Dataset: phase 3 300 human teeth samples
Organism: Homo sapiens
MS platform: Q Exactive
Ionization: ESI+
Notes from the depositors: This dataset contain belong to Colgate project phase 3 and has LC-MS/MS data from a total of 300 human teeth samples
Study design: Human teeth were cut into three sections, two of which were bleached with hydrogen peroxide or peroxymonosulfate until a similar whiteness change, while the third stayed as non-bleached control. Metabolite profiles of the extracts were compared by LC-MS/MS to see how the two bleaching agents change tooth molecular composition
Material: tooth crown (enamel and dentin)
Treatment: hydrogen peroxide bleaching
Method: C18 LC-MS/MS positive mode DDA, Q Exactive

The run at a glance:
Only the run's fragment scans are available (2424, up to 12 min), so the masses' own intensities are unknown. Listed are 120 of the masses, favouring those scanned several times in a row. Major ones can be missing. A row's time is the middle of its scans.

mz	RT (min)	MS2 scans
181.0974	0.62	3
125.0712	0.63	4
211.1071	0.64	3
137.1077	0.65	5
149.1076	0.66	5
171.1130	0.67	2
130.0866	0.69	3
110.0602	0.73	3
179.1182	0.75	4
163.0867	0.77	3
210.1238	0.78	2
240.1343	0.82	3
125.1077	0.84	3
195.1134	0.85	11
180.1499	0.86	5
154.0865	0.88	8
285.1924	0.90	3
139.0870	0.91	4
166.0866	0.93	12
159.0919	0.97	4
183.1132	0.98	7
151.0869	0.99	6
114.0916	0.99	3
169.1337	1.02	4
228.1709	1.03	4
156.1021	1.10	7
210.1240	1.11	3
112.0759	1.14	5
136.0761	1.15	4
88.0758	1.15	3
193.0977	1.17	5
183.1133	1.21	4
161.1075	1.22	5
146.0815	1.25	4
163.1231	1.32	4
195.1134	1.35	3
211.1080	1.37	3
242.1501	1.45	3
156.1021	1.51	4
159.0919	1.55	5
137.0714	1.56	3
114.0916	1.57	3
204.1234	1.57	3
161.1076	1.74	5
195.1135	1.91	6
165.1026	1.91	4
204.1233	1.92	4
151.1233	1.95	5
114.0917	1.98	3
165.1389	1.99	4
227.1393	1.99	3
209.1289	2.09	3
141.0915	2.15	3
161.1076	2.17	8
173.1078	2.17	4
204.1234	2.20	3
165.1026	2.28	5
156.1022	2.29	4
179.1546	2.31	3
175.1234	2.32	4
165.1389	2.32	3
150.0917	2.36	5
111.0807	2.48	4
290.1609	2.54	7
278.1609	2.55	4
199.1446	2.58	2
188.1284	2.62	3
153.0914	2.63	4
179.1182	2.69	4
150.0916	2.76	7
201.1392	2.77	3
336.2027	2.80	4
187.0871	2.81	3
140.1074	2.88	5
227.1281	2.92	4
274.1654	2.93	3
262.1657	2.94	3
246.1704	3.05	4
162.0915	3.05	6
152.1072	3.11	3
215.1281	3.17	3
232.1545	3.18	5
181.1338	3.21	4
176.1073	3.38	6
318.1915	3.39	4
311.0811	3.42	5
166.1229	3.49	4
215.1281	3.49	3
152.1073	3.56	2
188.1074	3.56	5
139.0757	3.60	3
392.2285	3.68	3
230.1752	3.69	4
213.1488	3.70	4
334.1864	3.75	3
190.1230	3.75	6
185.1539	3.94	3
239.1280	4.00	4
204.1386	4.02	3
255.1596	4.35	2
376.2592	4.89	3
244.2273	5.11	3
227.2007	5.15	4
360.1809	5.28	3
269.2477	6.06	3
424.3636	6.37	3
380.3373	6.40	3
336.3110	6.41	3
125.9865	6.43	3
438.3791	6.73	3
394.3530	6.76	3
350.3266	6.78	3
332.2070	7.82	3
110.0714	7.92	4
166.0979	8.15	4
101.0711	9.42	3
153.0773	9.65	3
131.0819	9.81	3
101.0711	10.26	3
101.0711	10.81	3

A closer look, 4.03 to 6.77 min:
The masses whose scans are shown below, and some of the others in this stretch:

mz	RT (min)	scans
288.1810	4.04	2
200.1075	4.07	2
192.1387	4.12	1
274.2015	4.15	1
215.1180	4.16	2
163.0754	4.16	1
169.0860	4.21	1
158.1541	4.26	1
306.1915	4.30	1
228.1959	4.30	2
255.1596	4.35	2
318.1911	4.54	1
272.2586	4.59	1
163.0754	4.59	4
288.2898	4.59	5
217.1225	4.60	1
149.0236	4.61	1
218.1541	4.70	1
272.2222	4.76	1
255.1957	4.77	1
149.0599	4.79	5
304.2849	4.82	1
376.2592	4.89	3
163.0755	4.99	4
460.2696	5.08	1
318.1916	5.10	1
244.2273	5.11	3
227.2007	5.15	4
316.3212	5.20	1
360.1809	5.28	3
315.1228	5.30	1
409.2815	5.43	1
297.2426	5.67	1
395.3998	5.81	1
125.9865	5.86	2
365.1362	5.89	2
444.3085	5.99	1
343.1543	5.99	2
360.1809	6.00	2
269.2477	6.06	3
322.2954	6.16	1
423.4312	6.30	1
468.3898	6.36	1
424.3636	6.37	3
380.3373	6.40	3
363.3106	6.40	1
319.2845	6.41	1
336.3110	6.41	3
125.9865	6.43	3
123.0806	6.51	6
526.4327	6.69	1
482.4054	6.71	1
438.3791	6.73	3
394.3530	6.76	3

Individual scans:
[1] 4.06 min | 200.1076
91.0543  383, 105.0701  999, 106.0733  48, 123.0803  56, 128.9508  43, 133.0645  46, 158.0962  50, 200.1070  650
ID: The ion is C13H14NO+. (p = 1.00).
Assigned peaks: 200.1070: precursor | 158.0962: C11H12N+ (loss of C2H2O) | 133.0645: C9H9O+ (loss of C4H5N) | 123.0803: C8H11O+ (loss of C5H3N) | 105.0701: C8H9+ (loss of C5H5NO) | 91.0543: C7H7+

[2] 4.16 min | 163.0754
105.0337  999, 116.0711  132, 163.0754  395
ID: The ion is C10H11O2+. (p = 1.00).
Assigned peaks: 163.0754: precursor | 105.0337: C7H5O+ (loss of C3H6O)
Candidates for C10H10O2 [M+H]+, with the chance of each: Benzoylacetone, CC(=O)CC(=O)c1ccccc1 48% | Allyl benzoate, C=CCOC(=O)c1ccccc1 10% | not listed 42%

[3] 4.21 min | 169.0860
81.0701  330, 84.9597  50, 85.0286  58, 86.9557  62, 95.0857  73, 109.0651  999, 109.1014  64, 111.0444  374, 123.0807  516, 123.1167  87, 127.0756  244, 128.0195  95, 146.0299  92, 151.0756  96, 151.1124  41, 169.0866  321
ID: Likely formula C9H12O3 ([M+H]+, ion C9H13O3+). (p = 0.82).
Assigned peaks: 169.0866: precursor | 151.0756: C9H11O2+ (loss of H2O) | 127.0756: C7H11O2+ (loss of C2H2O) | 123.0807: C8H11O+ (loss of CH2O2) | 111.0444: C6H7O2+ (loss of C3H6O) | 109.0651: C7H9O+ (loss of C2H4O2) | 95.0857: C7H11+ (loss of C2H2O3) | 85.0286: C4H5O2+ (loss of C5H8O) | 81.0701: C6H9+ (loss of C3H4O3)
Candidates for C9H12O3 [M+H]+, with the chance of each: 3,5-dimethyl-5-(2-oxopropyl)furan-2-one, CC(=O)CC1(C)C=C(C)C(=O)O1 10% | 3-methyl-2-(3-oxobutyl)-2H-furan-5-one, CC(=O)CCC1OC(=O)C=C1C 8% | CC(=O)CC1(C)OC(C)=CC1=O (in silico) 4% | not listed 78%

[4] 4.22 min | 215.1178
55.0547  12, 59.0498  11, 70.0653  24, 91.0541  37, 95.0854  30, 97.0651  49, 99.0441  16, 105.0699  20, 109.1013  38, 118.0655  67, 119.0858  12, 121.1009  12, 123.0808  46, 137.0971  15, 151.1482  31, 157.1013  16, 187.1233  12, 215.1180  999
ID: Likely formula C13H14N2O ([M+H]+, ion C13H15N2O+). (p = 0.95).
Assigned peaks: 215.1180: precursor | 187.1233: C12H15N2+ (loss of CO) | 157.1013: C12H13+ (loss of CH2N2O) | 137.0971: C9H13O+ (loss of C4H2N2) | 123.0808: C8H11O+ (loss of C5H4N2) | 121.1009: C9H13+ (loss of C4H2N2O) | 119.0858: C9H11+ (loss of C4H4N2O) | 118.0655: C8H8N+ (loss of C5H7NO) | 105.0699: C8H9+ | 97.0651: C6H9O+ | 95.0854: C7H11+ | 91.0541: C7H7+ | 70.0653: C4H8N+ | 59.0498: C3H7O+ | 55.0547: C4H7+
Candidates for C13H14N2O [M+H]+, with the chance of each: 4-benzylidene-2-propan-2-yl-1H-imidazol-5-one, CC(C)C1=NC(=Cc2ccccc2)C(=O)N1 17% | 4-benzylidene-2-propyl-1H-imidazol-5-one, CCCC1=NC(=Cc2ccccc2)C(=O)N1 6% | not listed 77%

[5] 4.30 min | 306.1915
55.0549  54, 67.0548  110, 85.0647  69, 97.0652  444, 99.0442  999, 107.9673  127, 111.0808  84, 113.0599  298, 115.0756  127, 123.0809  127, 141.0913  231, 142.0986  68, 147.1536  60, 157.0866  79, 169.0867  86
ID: The ion is C14H28NO6+. (p = 0.98).
Assigned peaks: 157.0866: C8H13O3+ | 141.0913: C8H13O2+ | 123.0809: C8H11O+ | 115.0756: C6H11O2+ | 113.0599: C6H9O2+ | 111.0808: C7H11O+ | 99.0442: C5H7O2+ | 97.0652: C6H9O+ | 85.0647: C5H9O+ | 67.0548: C5H7+ | 55.0549: C4H7+

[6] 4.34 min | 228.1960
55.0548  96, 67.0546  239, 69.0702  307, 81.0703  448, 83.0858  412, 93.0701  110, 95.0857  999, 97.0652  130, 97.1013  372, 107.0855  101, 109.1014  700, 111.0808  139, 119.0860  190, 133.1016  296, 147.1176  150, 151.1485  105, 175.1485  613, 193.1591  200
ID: The ion is C13H26NO2+. (p = 1.00).
Assigned peaks: 193.1591: C13H21O+ (loss of H2O + NH3) | 175.1485: C13H19+ (loss of 2 H2O + NH3) | 151.1485: C11H19+ (loss of C2H7NO2) | 147.1176: C11H15+ | 133.1016: C10H13+ | 119.0860: C9H11+ | 111.0808: C7H11O+ | 109.1014: C8H13+ | 107.0855: C8H11+ | 97.1013: C7H13+ | 97.0652: C6H9O+ | 95.0857: C7H11+ | 93.0701: C7H9+ | 83.0858: C6H11+ | 81.0703: C6H9+ | 69.0702: C5H9+ | 67.0546: C5H7+ | 55.0548: C4H7+

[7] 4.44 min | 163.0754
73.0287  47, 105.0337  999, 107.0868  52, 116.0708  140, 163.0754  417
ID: The ion is C10H11O2+. (p = 1.00).
Assigned peaks: 163.0754: precursor | 107.0868: C8H11+ (loss of C2O2) | 105.0337: C7H5O+ (loss of C3H6O) | 73.0287: C3H5O2+ (loss of C7H6)
Candidates for C10H10O2 [M+H]+, with the chance of each: Benzoylacetone, CC(=O)CC(=O)c1ccccc1 48% | Allyl benzoate, C=CCOC(=O)c1ccccc1 10% | not listed 42%

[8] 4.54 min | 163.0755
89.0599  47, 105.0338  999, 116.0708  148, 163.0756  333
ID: The ion is C10H11O2+. (p = 1.00).
Assigned peaks: 163.0756: precursor | 105.0338: C7H5O+ (loss of C3H6O)
Candidates for C10H10O2 [M+H]+, with the chance of each: Benzoylacetone, CC(=O)CC(=O)c1ccccc1 48% | Allyl benzoate, C=CCOC(=O)c1ccccc1 10% | not listed 42%

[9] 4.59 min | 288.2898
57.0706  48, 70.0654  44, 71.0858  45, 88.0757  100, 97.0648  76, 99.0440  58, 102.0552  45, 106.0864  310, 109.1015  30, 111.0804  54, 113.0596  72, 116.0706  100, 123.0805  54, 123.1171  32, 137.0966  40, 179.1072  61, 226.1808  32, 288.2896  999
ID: The ion is C17H38NO2+. (p = 0.98).
Assigned peaks: 288.2896: precursor | 123.1171: C9H15+ | 111.0804: C7H11O+ | 109.1015: C8H13+ | 97.0648: C6H9O+ | 71.0858: C5H11+ | 57.0706: C4H9+

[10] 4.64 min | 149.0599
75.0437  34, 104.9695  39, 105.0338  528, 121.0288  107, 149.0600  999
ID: Likely formula C9H8O2 ([M+H]+, ion C9H9O2+). (p = 0.93).
Assigned peaks: 149.0600: precursor | 121.0288: C7H5O2+ (loss of C2H4) | 105.0338: C7H5O+ (loss of C2H4O)
Candidates for C9H8O2 [M+H]+, with the chance of each: Vinyl benzoate, C=COC(=O)c1ccccc1 30% | 3,4-dihydro-2H-benzo[b][1,4]dioxepine, C1=C=CC2=C(C=1)OCCCO2 9% | not listed 61%

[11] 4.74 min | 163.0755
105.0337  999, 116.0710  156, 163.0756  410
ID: Likely formula C10H10O2 ([M+H]+, ion C10H11O2+). (p = 0.95).
Assigned peaks: 163.0756: precursor | 105.0337: C7H5O+ (loss of C3H6O)
Candidates for C10H10O2 [M+H]+, with the chance of each: Allyl benzoate, C=CCOC(=O)c1ccccc1 29% | 1-hexa-1,3,5-triynoxybutan-2-ol, C#CC#CC#COCC(O)CC 16% | Benzoylacetone, CC(=O)CC(=O)c1ccccc1 14% | not listed 41%

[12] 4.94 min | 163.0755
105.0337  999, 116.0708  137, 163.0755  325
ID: The ion is C10H11O2+. (p = 1.00).
Assigned peaks: 163.0755: precursor | 105.0337: C7H5O+ (loss of C3H6O)
Candidates for C10H10O2 [M+H]+, with the chance of each: Benzoylacetone, CC(=O)CC(=O)c1ccccc1 48% | Allyl benzoate, C=CCOC(=O)c1ccccc1 10% | not listed 42%

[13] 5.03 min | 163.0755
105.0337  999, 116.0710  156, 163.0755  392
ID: The ion is C10H11O2+. (p = 1.00).
Assigned peaks: 163.0755: precursor | 105.0337: C7H5O+ (loss of C3H6O)
Candidates for C10H10O2 [M+H]+, with the chance of each: Benzoylacetone, CC(=O)CC(=O)c1ccccc1 48% | Allyl benzoate, C=CCOC(=O)c1ccccc1 10% | not listed 42%

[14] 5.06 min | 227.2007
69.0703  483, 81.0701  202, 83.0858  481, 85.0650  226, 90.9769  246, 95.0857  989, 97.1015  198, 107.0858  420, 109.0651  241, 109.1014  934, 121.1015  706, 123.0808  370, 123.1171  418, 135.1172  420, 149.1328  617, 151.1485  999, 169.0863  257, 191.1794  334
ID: Likely formula C14H26O2 ([M+H]+, ion C14H27O2+). (p = 0.94).
Assigned peaks: 191.1794: C14H23+ (loss of 2 H2O) | 151.1485: C11H19+ (loss of C3H8O2) | 149.1328: C11H17+ | 123.1171: C9H15+ | 123.0808: C8H11O+ | 121.1015: C9H13+ | 109.1014: C8H13+ | 109.0651: C7H9O+ | 107.0858: C8H11+ | 97.1015: C7H13+ | 95.0857: C7H11+ | 85.0650: C5H9O+ | 83.0858: C6H11+ | 81.0701: C6H9+ | 69.0703: C5H9+

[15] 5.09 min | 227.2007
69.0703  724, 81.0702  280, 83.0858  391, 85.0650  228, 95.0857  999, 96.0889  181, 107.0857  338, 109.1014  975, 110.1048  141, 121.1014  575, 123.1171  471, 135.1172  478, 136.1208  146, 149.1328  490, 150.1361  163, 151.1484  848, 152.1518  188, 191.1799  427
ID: Likely formula C14H26O2 ([M+H]+, ion C14H27O2+). (p = 0.94).
Assigned peaks: 191.1799: C14H23+ (loss of 2 H2O) | 151.1484: C11H19+ (loss of C3H8O2) | 149.1328: C11H17+ | 123.1171: C9H15+ | 121.1014: C9H13+ | 109.1014: C8H13+ | 107.0857: C8H11+ | 95.0857: C7H11+ | 85.0650: C5H9O+ | 83.0858: C6H11+ | 81.0702: C6H9+ | 69.0703: C5H9+

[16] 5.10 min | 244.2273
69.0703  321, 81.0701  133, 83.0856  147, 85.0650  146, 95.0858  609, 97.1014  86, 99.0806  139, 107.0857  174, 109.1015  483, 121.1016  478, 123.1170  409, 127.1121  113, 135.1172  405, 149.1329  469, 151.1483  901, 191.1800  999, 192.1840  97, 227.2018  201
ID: Elutes with scan 14, and together they fit one molecule, C14H26O2, as [M+H]+ there and [M+NH4]+ here. So this ion is probably C14H30NO2+.
Assigned peaks: 227.2018: C14H27O2+ (loss of NH3) | 191.1800: C14H23+ (loss of 2 H2O + NH3) | 151.1483: C11H19+ | 149.1329: C11H17+ | 127.1121: C8H15O+ | 123.1170: C9H15+ | 121.1016: C9H13+ | 109.1015: C8H13+ | 107.0857: C8H11+ | 99.0806: C6H11O+ | 97.1014: C7H13+ | 95.0858: C7H11+ | 85.0650: C5H9O+ | 83.0856: C6H11+ | 81.0701: C6H9+ | 69.0703: C5H9+

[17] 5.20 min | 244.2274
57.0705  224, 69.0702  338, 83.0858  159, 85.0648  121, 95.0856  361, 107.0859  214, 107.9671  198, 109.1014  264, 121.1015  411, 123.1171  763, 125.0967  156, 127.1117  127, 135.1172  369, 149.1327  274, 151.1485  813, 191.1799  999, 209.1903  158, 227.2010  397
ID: Comes out with scan 14, and together they fit one molecule, C14H26O2, as [M+H]+ there and [M+NH4]+ here. That would make the ion C14H30NO2+.
Assigned peaks: 227.2010: C14H27O2+ (loss of NH3) | 209.1903: C14H25O+ (loss of H2O + NH3) | 191.1799: C14H23+ (loss of 2 H2O + NH3) | 151.1485: C11H19+ | 149.1327: C11H17+ | 127.1117: C8H15O+ | 125.0967: C8H13O+ | 123.1171: C9H15+ | 121.1015: C9H13+ | 109.1014: C8H13+ | 107.0859: C8H11+ | 95.0856: C7H11+ | 85.0648: C5H9O+ | 83.0858: C6H11+ | 69.0702: C5H9+ | 57.0705: C4H9+

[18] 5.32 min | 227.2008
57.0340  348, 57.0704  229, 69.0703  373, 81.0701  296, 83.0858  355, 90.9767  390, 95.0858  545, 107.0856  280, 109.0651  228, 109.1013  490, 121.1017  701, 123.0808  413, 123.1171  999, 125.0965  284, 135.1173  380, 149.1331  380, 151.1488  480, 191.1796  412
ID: Likely formula C14H26O2 ([M+H]+, ion C14H27O2+). (p = 0.94).
Assigned peaks: 191.1796: C14H23+ (loss of 2 H2O) | 151.1488: C11H19+ (loss of C3H8O2) | 149.1331: C11H17+ | 125.0965: C8H13O+ | 123.1171: C9H15+ | 123.0808: C8H11O+ | 121.1017: C9H13+ | 109.1013: C8H13+ | 109.0651: C7H9O+ | 107.0856: C8H11+ | 95.0858: C7H11+ | 83.0858: C6H11+ | 81.0701: C6H9+ | 69.0703: C5H9+ | 57.0704: C4H9+ | 57.0340: C3H5O+

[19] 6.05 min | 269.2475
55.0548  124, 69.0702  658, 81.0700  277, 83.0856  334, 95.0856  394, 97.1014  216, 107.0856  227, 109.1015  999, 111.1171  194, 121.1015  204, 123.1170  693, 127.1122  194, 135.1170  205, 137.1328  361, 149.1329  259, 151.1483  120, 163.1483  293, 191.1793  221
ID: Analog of FA 16:1; mass difference +14.0157, +CH2. Formula C17H32O2, [M+H]+. Likely change: one more CH2 (methylated form or homolog). Treat the relationship as a lead only.
Assigned peaks: 191.1793: C14H23+ | 151.1483: C11H19+ | 137.1328: C10H17+ | 135.1170: C10H15+ | 127.1122: C8H15O+ | 123.1170: C9H15+ | 121.1015: C9H13+ | 111.1171: C8H15+ | 109.1015: C8H13+ | 107.0856: C8H11+ | 97.1014: C7H13+ | 95.0856: C7H11+ | 83.0856: C6H11+ | 81.0700: C6H9+ | 69.0702: C5H9+ | 55.0548: C4H7+

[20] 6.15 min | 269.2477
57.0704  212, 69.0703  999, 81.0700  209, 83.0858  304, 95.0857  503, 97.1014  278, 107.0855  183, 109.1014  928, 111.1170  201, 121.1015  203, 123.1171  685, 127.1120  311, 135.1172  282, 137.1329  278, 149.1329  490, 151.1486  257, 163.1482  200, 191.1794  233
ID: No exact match. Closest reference: FA 16:1 ([M+H]+ 255.2319), shifted by +14.0157 (+CH2). That gives C17H32O2 ([M+H]+). Probably one more CH2 (methylated form or homolog); the site is not known. Treat the relationship as a lead only.
Assigned peaks: 191.1794: C14H23+ | 151.1486: C11H19+ | 137.1329: C10H17+ | 135.1172: C10H15+ | 127.1120: C8H15O+ | 123.1171: C9H15+ | 121.1015: C9H13+ | 111.1170: C8H15+ | 109.1014: C8H13+ | 107.0855: C8H11+ | 97.1014: C7H13+ | 95.0857: C7H11+ | 83.0858: C6H11+ | 81.0700: C6H9+ | 69.0703: C5H9+ | 57.0704: C4H9+

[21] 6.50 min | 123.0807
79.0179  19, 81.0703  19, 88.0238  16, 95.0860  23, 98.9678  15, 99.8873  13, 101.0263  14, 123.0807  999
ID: The ion is C8H11O+. (p = 0.99).
Assigned peaks: 123.0807: precursor | 95.0860: C7H11+ (loss of CO) | 81.0703: C6H9+ (loss of C2H2O) | 79.0179: C5H3O+ (loss of C3H8)

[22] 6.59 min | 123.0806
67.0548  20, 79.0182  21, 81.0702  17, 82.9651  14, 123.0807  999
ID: Likely formula C8H10O ([M+H]+, ion C8H11O+). (p = 0.92).
Assigned peaks: 123.0807: precursor | 81.0702: C6H9+ (loss of C2H2O) | 79.0182: C5H3O+ (loss of C3H8) | 67.0548: C5H7+ (loss of C3H4O)
Candidates for C8H10O [M+H]+, with the chance of each: 4-Methylbenzyl alcohol, Cc1ccc(CO)cc1 27% | Benzyl methyl ether, COCc1ccccc1 9% | 2-Methylbenzyl alcohol, Cc1ccccc1CO 7% | not listed 57%

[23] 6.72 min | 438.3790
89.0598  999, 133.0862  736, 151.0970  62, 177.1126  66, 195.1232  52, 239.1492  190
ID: Likely formula C23H48O6 ([M+NH4]+, ion C23H52NO6+). (p = 0.90).
Assigned peaks: 239.1492: C10H23O6+ | 195.1232: C8H19O5+ | 151.0970: C6H15O4+
Candidates for C23H48O6 [M+NH4]+, with the chance of each: 2-[2-[2-[2-(2-tridecoxyethoxy)ethoxy]ethoxy]ethoxy]ethanol, CCCCCCCCCCCCCOCCOCCOCCOCCOCCO 13% | CCCCCCCCCCCC(C)OCCOCCOCCOCCOCCO (in silico) 8% | CCCCCCCC(CCCCC)OCCOCCOCCOCCOCCO 3% | not listed 76%

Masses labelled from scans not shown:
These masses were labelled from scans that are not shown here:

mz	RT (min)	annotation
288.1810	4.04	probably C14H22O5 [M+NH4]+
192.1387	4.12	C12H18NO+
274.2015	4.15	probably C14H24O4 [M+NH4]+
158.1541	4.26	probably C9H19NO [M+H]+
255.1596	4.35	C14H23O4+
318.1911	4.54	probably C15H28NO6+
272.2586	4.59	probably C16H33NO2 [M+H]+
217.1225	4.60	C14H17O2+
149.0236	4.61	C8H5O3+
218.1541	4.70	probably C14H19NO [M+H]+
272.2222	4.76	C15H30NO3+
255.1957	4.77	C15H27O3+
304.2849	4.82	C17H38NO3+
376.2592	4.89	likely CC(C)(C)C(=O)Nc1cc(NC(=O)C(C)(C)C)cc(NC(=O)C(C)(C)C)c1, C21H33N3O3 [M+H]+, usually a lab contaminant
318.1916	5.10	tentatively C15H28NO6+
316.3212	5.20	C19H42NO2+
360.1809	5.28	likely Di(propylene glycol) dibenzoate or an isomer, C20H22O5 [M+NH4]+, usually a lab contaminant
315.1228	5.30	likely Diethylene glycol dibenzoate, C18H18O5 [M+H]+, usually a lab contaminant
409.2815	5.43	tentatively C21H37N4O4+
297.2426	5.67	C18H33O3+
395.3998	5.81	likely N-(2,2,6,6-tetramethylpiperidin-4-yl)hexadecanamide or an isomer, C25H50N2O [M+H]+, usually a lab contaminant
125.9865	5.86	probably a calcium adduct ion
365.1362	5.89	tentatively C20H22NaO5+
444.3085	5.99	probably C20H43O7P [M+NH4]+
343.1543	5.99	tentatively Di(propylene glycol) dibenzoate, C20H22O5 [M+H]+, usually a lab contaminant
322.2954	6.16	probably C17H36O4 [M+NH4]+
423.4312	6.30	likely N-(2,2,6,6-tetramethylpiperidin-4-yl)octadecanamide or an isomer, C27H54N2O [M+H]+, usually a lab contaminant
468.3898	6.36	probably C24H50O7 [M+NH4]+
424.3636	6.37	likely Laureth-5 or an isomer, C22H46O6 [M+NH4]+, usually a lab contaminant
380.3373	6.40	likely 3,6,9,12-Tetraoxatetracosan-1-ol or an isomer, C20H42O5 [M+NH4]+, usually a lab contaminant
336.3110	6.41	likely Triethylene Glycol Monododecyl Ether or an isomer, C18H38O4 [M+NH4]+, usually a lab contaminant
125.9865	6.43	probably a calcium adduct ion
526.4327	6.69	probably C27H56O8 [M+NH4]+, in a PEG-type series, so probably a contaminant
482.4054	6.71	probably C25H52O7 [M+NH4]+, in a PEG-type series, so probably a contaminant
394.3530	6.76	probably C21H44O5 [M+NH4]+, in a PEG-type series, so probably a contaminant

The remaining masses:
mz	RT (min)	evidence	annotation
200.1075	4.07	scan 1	C13H14NO+
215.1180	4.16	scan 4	probably C13H14N2O [M+H]+
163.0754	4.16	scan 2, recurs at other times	C10H11O2+ (perhaps background, or a peak's tail)
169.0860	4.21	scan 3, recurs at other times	probably C9H12O3 [M+H]+ (perhaps background, or a peak's tail)
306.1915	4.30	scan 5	C14H28NO6+
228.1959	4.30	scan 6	C13H26NO2+
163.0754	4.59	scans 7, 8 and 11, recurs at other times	probably C10H10O2 [M+H]+ (perhaps background, or a peak's tail)
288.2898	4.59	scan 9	C17H38NO2+
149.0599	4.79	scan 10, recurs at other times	probably C9H8O2 [M+H]+ (perhaps background, or a peak's tail)
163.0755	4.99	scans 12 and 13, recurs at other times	C10H11O2+ (perhaps background, or a peak's tail)
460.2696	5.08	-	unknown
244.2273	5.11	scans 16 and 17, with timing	probably [M+NH4]+ of the molecule that gives 227.2007 (C14H26O2)
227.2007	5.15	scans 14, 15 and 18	probably C14H26O2 [M+H]+
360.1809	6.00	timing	probably [M+NH4]+ of the molecule that gives 343.1543 (tentatively Di(propylene glycol) dibenzoate), usually a lab contaminant
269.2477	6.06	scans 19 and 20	probably C17H32O2 [M+H]+
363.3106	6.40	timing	probably [M+H]+ of the molecule that gives 380.3373 (likely 3,6,9,12-Tetraoxatetracosan-1-ol or an isomer), usually a lab contaminant
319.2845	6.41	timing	probably [M+H]+ of the molecule that gives 336.3110 (likely Triethylene Glycol Monododecyl Ether or an isomer), usually a lab contaminant
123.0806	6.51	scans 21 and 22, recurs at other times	probably C8H10O [M+H]+ (perhaps background, or a peak's tail)
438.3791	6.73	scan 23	probably C23H48O6 [M+NH4]+, in a PEG-type series, so probably a contaminant

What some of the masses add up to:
- At 5.15 min, 2 masses probably come from one molecule, C14H26O2: 227.2007 [M+H]+ and 244.2273 [M+NH4]+.
- At 5.99 min, 2 masses probably come from one molecule, tentatively Di(propylene glycol) dibenzoate (C20H22O5), usually a lab contaminant: 343.1543 [M+H]+ and 360.1809 [M+NH4]+.
- At 6.40 min, 2 masses probably come from one molecule, likely 3,6,9,12-Tetraoxatetracosan-1-ol or an isomer (C20H42O5), usually a lab contaminant: 380.3373 [M+NH4]+ and 363.3106 [M+H]+.
- At 6.41 min, 2 masses probably come from one molecule, likely Triethylene Glycol Monododecyl Ether or an isomer (C18H38O4), usually a lab contaminant: 336.3110 [M+NH4]+ and 319.2845 [M+H]+.